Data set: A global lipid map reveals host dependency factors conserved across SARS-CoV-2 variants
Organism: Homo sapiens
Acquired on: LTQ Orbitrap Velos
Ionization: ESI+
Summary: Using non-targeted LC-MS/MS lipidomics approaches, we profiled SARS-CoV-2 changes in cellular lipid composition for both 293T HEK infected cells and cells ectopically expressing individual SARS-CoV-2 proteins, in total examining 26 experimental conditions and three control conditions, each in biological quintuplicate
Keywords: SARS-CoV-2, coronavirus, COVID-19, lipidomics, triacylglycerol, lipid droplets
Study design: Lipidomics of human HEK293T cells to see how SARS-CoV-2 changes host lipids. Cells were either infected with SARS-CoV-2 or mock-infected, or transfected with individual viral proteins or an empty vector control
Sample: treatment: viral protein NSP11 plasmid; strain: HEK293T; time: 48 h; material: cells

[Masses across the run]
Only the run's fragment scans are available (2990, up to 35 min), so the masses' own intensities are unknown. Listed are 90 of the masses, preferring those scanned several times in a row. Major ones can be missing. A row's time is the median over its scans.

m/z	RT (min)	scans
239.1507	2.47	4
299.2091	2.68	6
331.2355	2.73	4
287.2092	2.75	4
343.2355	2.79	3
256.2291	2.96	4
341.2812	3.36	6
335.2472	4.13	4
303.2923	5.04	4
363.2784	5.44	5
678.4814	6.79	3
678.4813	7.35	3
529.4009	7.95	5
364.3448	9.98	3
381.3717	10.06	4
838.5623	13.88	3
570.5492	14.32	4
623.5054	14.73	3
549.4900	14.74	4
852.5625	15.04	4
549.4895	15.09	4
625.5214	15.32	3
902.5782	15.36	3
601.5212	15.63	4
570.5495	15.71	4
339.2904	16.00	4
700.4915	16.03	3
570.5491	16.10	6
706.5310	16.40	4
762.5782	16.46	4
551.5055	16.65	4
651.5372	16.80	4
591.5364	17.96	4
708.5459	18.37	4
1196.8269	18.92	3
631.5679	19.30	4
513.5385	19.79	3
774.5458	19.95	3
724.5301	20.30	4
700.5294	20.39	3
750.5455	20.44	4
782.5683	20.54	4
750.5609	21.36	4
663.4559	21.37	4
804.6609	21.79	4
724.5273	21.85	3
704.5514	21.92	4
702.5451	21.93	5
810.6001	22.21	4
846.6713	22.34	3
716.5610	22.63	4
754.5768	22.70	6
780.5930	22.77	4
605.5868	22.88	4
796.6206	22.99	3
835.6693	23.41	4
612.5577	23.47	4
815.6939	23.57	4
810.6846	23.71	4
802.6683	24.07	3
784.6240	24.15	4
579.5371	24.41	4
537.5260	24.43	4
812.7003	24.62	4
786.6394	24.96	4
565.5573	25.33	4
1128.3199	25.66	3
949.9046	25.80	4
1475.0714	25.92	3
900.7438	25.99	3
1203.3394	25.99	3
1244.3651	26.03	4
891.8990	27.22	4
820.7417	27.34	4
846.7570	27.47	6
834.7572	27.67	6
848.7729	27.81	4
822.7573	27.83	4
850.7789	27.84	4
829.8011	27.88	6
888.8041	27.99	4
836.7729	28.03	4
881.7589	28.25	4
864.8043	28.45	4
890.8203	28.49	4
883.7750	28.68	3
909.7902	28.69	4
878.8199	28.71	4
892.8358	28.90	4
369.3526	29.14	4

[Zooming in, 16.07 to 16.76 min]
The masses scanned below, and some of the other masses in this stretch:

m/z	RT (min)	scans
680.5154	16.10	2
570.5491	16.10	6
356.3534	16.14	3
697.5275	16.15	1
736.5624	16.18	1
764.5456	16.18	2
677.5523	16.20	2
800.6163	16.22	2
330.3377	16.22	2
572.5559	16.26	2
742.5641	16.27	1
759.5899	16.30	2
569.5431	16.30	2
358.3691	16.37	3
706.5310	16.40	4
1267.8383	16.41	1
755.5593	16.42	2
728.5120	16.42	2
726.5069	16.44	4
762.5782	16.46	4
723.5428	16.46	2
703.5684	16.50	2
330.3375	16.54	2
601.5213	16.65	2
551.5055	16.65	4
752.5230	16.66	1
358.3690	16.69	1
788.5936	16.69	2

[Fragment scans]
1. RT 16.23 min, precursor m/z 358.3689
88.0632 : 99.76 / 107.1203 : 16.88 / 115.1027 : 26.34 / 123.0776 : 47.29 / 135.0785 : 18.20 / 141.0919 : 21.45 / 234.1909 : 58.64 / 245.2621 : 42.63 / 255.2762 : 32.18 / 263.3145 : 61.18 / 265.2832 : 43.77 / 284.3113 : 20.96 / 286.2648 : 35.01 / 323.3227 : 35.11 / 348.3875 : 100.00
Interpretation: Best ion formula, uncertain: C22H48NO2+. Much of the strong signal is not assigned to this ion.

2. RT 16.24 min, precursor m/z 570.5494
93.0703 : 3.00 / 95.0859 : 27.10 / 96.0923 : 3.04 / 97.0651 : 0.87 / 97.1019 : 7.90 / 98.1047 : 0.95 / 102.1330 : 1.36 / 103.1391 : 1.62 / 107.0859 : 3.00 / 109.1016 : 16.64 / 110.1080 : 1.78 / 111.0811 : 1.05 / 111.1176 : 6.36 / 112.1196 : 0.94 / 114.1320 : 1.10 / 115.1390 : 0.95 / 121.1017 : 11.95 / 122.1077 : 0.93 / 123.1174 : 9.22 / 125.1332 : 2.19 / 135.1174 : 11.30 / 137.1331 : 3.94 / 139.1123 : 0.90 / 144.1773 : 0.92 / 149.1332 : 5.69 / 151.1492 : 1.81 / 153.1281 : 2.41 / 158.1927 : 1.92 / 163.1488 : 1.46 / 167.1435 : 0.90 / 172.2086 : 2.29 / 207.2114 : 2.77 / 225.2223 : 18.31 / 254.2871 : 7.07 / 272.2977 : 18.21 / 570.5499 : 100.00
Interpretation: Small ions: 163.1488 C12H19+, 153.1281 C10H17O+, 151.1492 C11H19+, 149.1332 C11H17+, 137.1331 C10H17+, 135.1174 C10H15+, 125.1332 C9H17+, 123.1174 C9H15+, 121.1017 C9H13+, 111.1176 C8H15+, 109.1016 C8H13+, 107.0859 C8H11+, 97.1019 C7H13+, 95.0859 C7H11+, 93.0703 C7H9+. No formula scored well. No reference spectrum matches.

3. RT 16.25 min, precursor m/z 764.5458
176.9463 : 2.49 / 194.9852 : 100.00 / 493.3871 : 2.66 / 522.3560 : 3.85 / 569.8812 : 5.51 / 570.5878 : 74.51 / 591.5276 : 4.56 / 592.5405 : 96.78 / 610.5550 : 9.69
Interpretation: Best ion formula, uncertain: C40H79NO10P+.

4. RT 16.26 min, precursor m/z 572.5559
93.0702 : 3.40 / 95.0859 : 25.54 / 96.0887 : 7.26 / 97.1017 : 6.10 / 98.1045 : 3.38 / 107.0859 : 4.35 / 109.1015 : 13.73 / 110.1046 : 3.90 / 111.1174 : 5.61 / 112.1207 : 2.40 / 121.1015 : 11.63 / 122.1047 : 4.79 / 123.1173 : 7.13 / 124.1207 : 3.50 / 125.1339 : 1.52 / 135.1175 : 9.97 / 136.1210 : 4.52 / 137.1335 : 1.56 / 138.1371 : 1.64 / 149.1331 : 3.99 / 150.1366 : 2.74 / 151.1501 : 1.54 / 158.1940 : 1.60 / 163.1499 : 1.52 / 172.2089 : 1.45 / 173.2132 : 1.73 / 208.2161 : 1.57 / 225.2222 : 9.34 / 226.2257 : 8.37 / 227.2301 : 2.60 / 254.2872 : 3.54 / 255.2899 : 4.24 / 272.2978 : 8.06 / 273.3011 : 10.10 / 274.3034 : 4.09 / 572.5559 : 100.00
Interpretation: Small ions: 149.1331 C11H17+, 135.1175 C10H15+, 123.1173 C9H15+, 121.1015 C9H13+, 111.1174 C8H15+, 109.1015 C8H13+, 107.0859 C8H11+, 97.1017 C7H13+, 95.0859 C7H11+, 93.0702 C7H9+. No formula scored well. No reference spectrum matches.

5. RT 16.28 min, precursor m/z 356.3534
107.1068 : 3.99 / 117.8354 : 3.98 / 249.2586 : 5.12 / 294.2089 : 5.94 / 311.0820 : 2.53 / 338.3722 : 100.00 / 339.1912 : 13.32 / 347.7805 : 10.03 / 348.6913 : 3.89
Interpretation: The ion is C22H46NO2+. Much of the strong signal is not assigned to this ion.

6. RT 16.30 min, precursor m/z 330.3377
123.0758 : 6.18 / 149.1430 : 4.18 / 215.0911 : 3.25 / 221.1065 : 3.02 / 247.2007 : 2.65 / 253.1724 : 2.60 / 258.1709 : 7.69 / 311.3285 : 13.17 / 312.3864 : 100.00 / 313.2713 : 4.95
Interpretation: Best ion formula, uncertain: C20H44NO2+. Much of the strong signal is not assigned to this ion.

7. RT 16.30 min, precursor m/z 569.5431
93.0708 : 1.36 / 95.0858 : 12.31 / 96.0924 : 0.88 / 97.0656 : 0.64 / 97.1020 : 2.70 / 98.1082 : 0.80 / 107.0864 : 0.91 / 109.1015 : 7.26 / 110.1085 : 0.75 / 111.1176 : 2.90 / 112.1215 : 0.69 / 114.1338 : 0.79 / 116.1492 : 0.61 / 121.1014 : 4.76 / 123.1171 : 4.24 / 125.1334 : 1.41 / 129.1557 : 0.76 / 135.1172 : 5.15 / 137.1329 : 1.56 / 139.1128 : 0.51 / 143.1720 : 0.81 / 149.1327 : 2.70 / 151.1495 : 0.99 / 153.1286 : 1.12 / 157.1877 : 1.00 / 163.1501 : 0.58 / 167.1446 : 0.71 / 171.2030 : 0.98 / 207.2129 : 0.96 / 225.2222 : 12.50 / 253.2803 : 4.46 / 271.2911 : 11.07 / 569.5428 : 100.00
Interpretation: Small ions: 149.1327 C11H17+, 137.1329 C10H17+, 135.1172 C10H15+, 125.1334 C9H17+, 123.1171 C9H15+, 121.1014 C9H13+, 111.1176 C8H15+, 109.1015 C8H13+, 107.0864 C8H11+, 97.1020 C7H13+, 97.0656 C6H9O+, 95.0858 C7H11+. No formula scored well. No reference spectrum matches.

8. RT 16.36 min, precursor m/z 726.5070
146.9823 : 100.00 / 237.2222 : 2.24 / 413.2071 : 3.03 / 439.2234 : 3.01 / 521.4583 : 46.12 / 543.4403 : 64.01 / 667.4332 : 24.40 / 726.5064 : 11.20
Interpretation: Likely formula C38H74NO8P ([M+Na]+, ion C38H74NNaO8P+). Confidence 0.87. Class: Glycerophospholipids.
Assigned peaks: 726.5064 C38H74NNaO8P+ (precursor) | 667.4332 C35H65NaO8P+ (C3H9N lost) | 543.4403 C33H60NaO4+ | 521.4583 C33H61O4+ | 146.9823 C2H5NaO4P+

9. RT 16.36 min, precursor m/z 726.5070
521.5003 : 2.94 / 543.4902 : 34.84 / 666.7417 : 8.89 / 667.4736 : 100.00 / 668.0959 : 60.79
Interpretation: Likely formula C38H74NO8P ([M+Na]+, ion C38H74NNaO8P+). Confidence 0.81. Class: Glycerophospholipids. This scan alone may not settle the call.
Assigned peaks: 667.4736 C38H68O7P+ | 543.4902 C33H68O3P+

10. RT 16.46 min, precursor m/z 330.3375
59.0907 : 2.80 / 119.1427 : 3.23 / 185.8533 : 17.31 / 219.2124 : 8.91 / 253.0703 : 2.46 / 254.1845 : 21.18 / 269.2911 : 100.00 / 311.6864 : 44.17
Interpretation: Best ion formula, uncertain: C20H44NO2+. Much of the strong signal is not assigned to this ion.

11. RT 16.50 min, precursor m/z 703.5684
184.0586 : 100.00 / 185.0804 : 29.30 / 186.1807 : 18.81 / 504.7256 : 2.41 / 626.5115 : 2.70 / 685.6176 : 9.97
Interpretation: Best ion formula, uncertain: C47H75O4+. This scan alone may not settle the call. Much of the strong signal is not assigned to this ion.

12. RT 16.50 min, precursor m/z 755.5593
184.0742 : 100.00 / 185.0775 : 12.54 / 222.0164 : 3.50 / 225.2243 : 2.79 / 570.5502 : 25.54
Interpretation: Tentative formulas, best first: C45H75N2O7+, score 0.20. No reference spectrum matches.

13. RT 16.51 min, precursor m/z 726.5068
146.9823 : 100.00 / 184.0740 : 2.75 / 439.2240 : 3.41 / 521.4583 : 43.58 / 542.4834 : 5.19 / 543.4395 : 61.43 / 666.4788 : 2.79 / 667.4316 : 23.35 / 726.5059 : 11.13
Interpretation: Likely formula C38H74NO8P ([M+Na]+, ion C38H74NNaO8P+). Confidence 0.87. Class: Glycerophospholipids.
Assigned peaks: 726.5059 C38H74NNaO8P+ (precursor) | 667.4316 C35H65NaO8P+ (C3H9N lost) | 543.4395 C33H60NaO4+ | 521.4583 C33H61O4+ | 146.9823 C2H5NaO4P+

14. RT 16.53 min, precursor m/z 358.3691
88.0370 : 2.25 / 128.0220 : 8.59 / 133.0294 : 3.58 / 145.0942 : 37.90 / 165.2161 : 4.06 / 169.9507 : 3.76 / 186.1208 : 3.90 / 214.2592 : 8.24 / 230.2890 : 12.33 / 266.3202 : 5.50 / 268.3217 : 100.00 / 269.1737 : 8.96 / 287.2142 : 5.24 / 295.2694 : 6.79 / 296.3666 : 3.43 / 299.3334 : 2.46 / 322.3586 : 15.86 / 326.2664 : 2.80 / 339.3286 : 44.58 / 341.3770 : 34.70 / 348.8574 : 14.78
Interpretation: Best ion formula, uncertain: C22H48NO2+.

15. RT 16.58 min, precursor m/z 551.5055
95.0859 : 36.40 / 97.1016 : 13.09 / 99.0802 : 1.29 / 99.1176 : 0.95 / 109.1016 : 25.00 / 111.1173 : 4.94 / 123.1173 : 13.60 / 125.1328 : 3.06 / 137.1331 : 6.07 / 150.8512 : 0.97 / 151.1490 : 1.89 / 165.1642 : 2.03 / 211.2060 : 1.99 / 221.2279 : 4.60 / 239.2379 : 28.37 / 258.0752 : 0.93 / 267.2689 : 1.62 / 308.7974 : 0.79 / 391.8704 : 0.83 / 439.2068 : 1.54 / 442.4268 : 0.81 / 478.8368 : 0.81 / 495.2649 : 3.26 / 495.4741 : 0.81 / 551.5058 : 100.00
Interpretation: The ion is C35H67O4+. Confidence 1.00. Class: Glycerolipids.
Assigned peaks: 551.5058 C35H67O4+ (precursor) | 267.2689 C18H35O+ | 239.2379 C16H31O+ | 221.2279 C16H29+ | 211.2060 C14H27O+ | 165.1642 C12H21+ | 151.1490 C11H19+ | 137.1331 C10H17+ | 125.1328 C9H17+ | 123.1173 C9H15+ | 111.1173 C8H15+ | 109.1016 C8H13+ | 97.1016 C7H13+ | 95.0859 C7H11+

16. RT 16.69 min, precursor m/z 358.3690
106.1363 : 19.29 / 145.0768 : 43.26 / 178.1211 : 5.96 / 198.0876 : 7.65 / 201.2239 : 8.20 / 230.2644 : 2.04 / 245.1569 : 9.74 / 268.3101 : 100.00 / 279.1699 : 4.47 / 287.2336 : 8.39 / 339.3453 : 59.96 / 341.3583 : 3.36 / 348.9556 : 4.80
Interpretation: Best ion formula, uncertain: C22H48NO2+.

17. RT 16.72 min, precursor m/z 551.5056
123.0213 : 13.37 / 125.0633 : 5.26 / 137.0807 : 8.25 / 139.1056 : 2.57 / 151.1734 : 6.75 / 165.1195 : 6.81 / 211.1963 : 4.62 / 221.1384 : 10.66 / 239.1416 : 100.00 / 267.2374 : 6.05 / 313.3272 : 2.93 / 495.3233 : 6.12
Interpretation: The ion is C35H67O4+. This scan alone may not settle the call.

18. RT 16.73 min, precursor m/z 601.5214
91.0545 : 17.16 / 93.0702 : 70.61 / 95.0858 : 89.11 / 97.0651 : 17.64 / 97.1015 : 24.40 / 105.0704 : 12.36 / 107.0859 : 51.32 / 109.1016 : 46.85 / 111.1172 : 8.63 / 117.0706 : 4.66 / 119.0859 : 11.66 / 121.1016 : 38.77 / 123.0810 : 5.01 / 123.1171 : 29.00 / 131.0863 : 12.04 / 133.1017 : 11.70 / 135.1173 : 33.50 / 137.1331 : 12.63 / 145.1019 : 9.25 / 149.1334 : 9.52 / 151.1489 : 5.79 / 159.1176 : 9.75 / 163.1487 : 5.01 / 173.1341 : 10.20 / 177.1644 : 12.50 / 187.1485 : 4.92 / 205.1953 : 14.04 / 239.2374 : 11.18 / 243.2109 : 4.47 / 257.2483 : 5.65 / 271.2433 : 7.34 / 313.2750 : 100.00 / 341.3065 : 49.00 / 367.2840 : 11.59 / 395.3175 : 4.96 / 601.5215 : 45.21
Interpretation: Best ion formula, uncertain: C39H69O4+.
Assigned peaks: 601.5215 C39H69O4+ (precursor) | 395.3175 C24H43O4+ | 341.3065 C21H41O3+ | 313.2750 C19H37O3+ | 271.2433 C20H31+ | 257.2483 C16H33O2+ | 243.2109 C18H27+ | 239.2374 C16H31O+ | 205.1953 C15H25+ | 187.1485 C14H19+ | 177.1644 C13H21+ | 163.1487 C12H19+ | 159.1176 C12H15+ | 151.1489 C11H19+ | 149.1334 C11H17+ | 145.1019 C11H13+ | 137.1331 C10H17+ | 135.1173 C10H15+ | 133.1017 C10H13+ | 131.0863 C10H11+ | 123.1171 C9H15+ | 123.0810 C8H11O+ | 121.1016 C9H13+ | 119.0859 C9H11+ | 117.0706 C9H9+ | 111.1172 C8H15+ | 109.1016 C8H13+ | 107.0859 C8H11+ | 105.0704 C8H9+ | 97.1015 C7H13+ | 97.0651 C6H9O+ | 95.0858 C7H11+ | 93.0702 C7H9+ | 91.0545 C7H7+

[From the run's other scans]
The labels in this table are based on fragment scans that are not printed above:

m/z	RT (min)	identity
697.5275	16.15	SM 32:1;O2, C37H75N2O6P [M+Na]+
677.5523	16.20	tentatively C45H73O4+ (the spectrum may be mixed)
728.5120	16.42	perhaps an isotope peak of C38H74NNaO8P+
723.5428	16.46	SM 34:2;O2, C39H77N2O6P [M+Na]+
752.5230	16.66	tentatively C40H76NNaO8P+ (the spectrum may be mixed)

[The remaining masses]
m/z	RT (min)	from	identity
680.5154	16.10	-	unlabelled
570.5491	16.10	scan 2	unlabelled
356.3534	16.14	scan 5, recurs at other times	probably C22H46NO2+ (the spectrum may be mixed) (perhaps background, or a peak's tail)
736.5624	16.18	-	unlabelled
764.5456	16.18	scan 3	tentatively C40H79NO10P+
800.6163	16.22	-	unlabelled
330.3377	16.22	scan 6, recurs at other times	tentatively C20H44NO2+ (the spectrum may be mixed) (perhaps background, or a peak's tail)
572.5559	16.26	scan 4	unlabelled
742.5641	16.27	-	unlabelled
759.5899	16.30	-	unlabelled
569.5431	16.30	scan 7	unlabelled
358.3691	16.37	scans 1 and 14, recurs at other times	tentatively C22H48NO2+ (the spectrum may be mixed) (perhaps background, or a peak's tail)
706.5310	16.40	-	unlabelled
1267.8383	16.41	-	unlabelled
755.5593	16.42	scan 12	unlabelled
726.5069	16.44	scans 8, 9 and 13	probably C38H74NO8P [M+Na]+
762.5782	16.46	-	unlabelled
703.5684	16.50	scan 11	tentatively C47H75O4+ (the spectrum may be mixed)
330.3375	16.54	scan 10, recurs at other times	tentatively C20H44NO2+ (the spectrum may be mixed) (perhaps background, or a peak's tail)
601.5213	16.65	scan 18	tentatively C39H69O4+
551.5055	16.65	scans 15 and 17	C35H67O4+
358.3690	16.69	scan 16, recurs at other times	tentatively C22H48NO2+ (perhaps background, or a peak's tail)
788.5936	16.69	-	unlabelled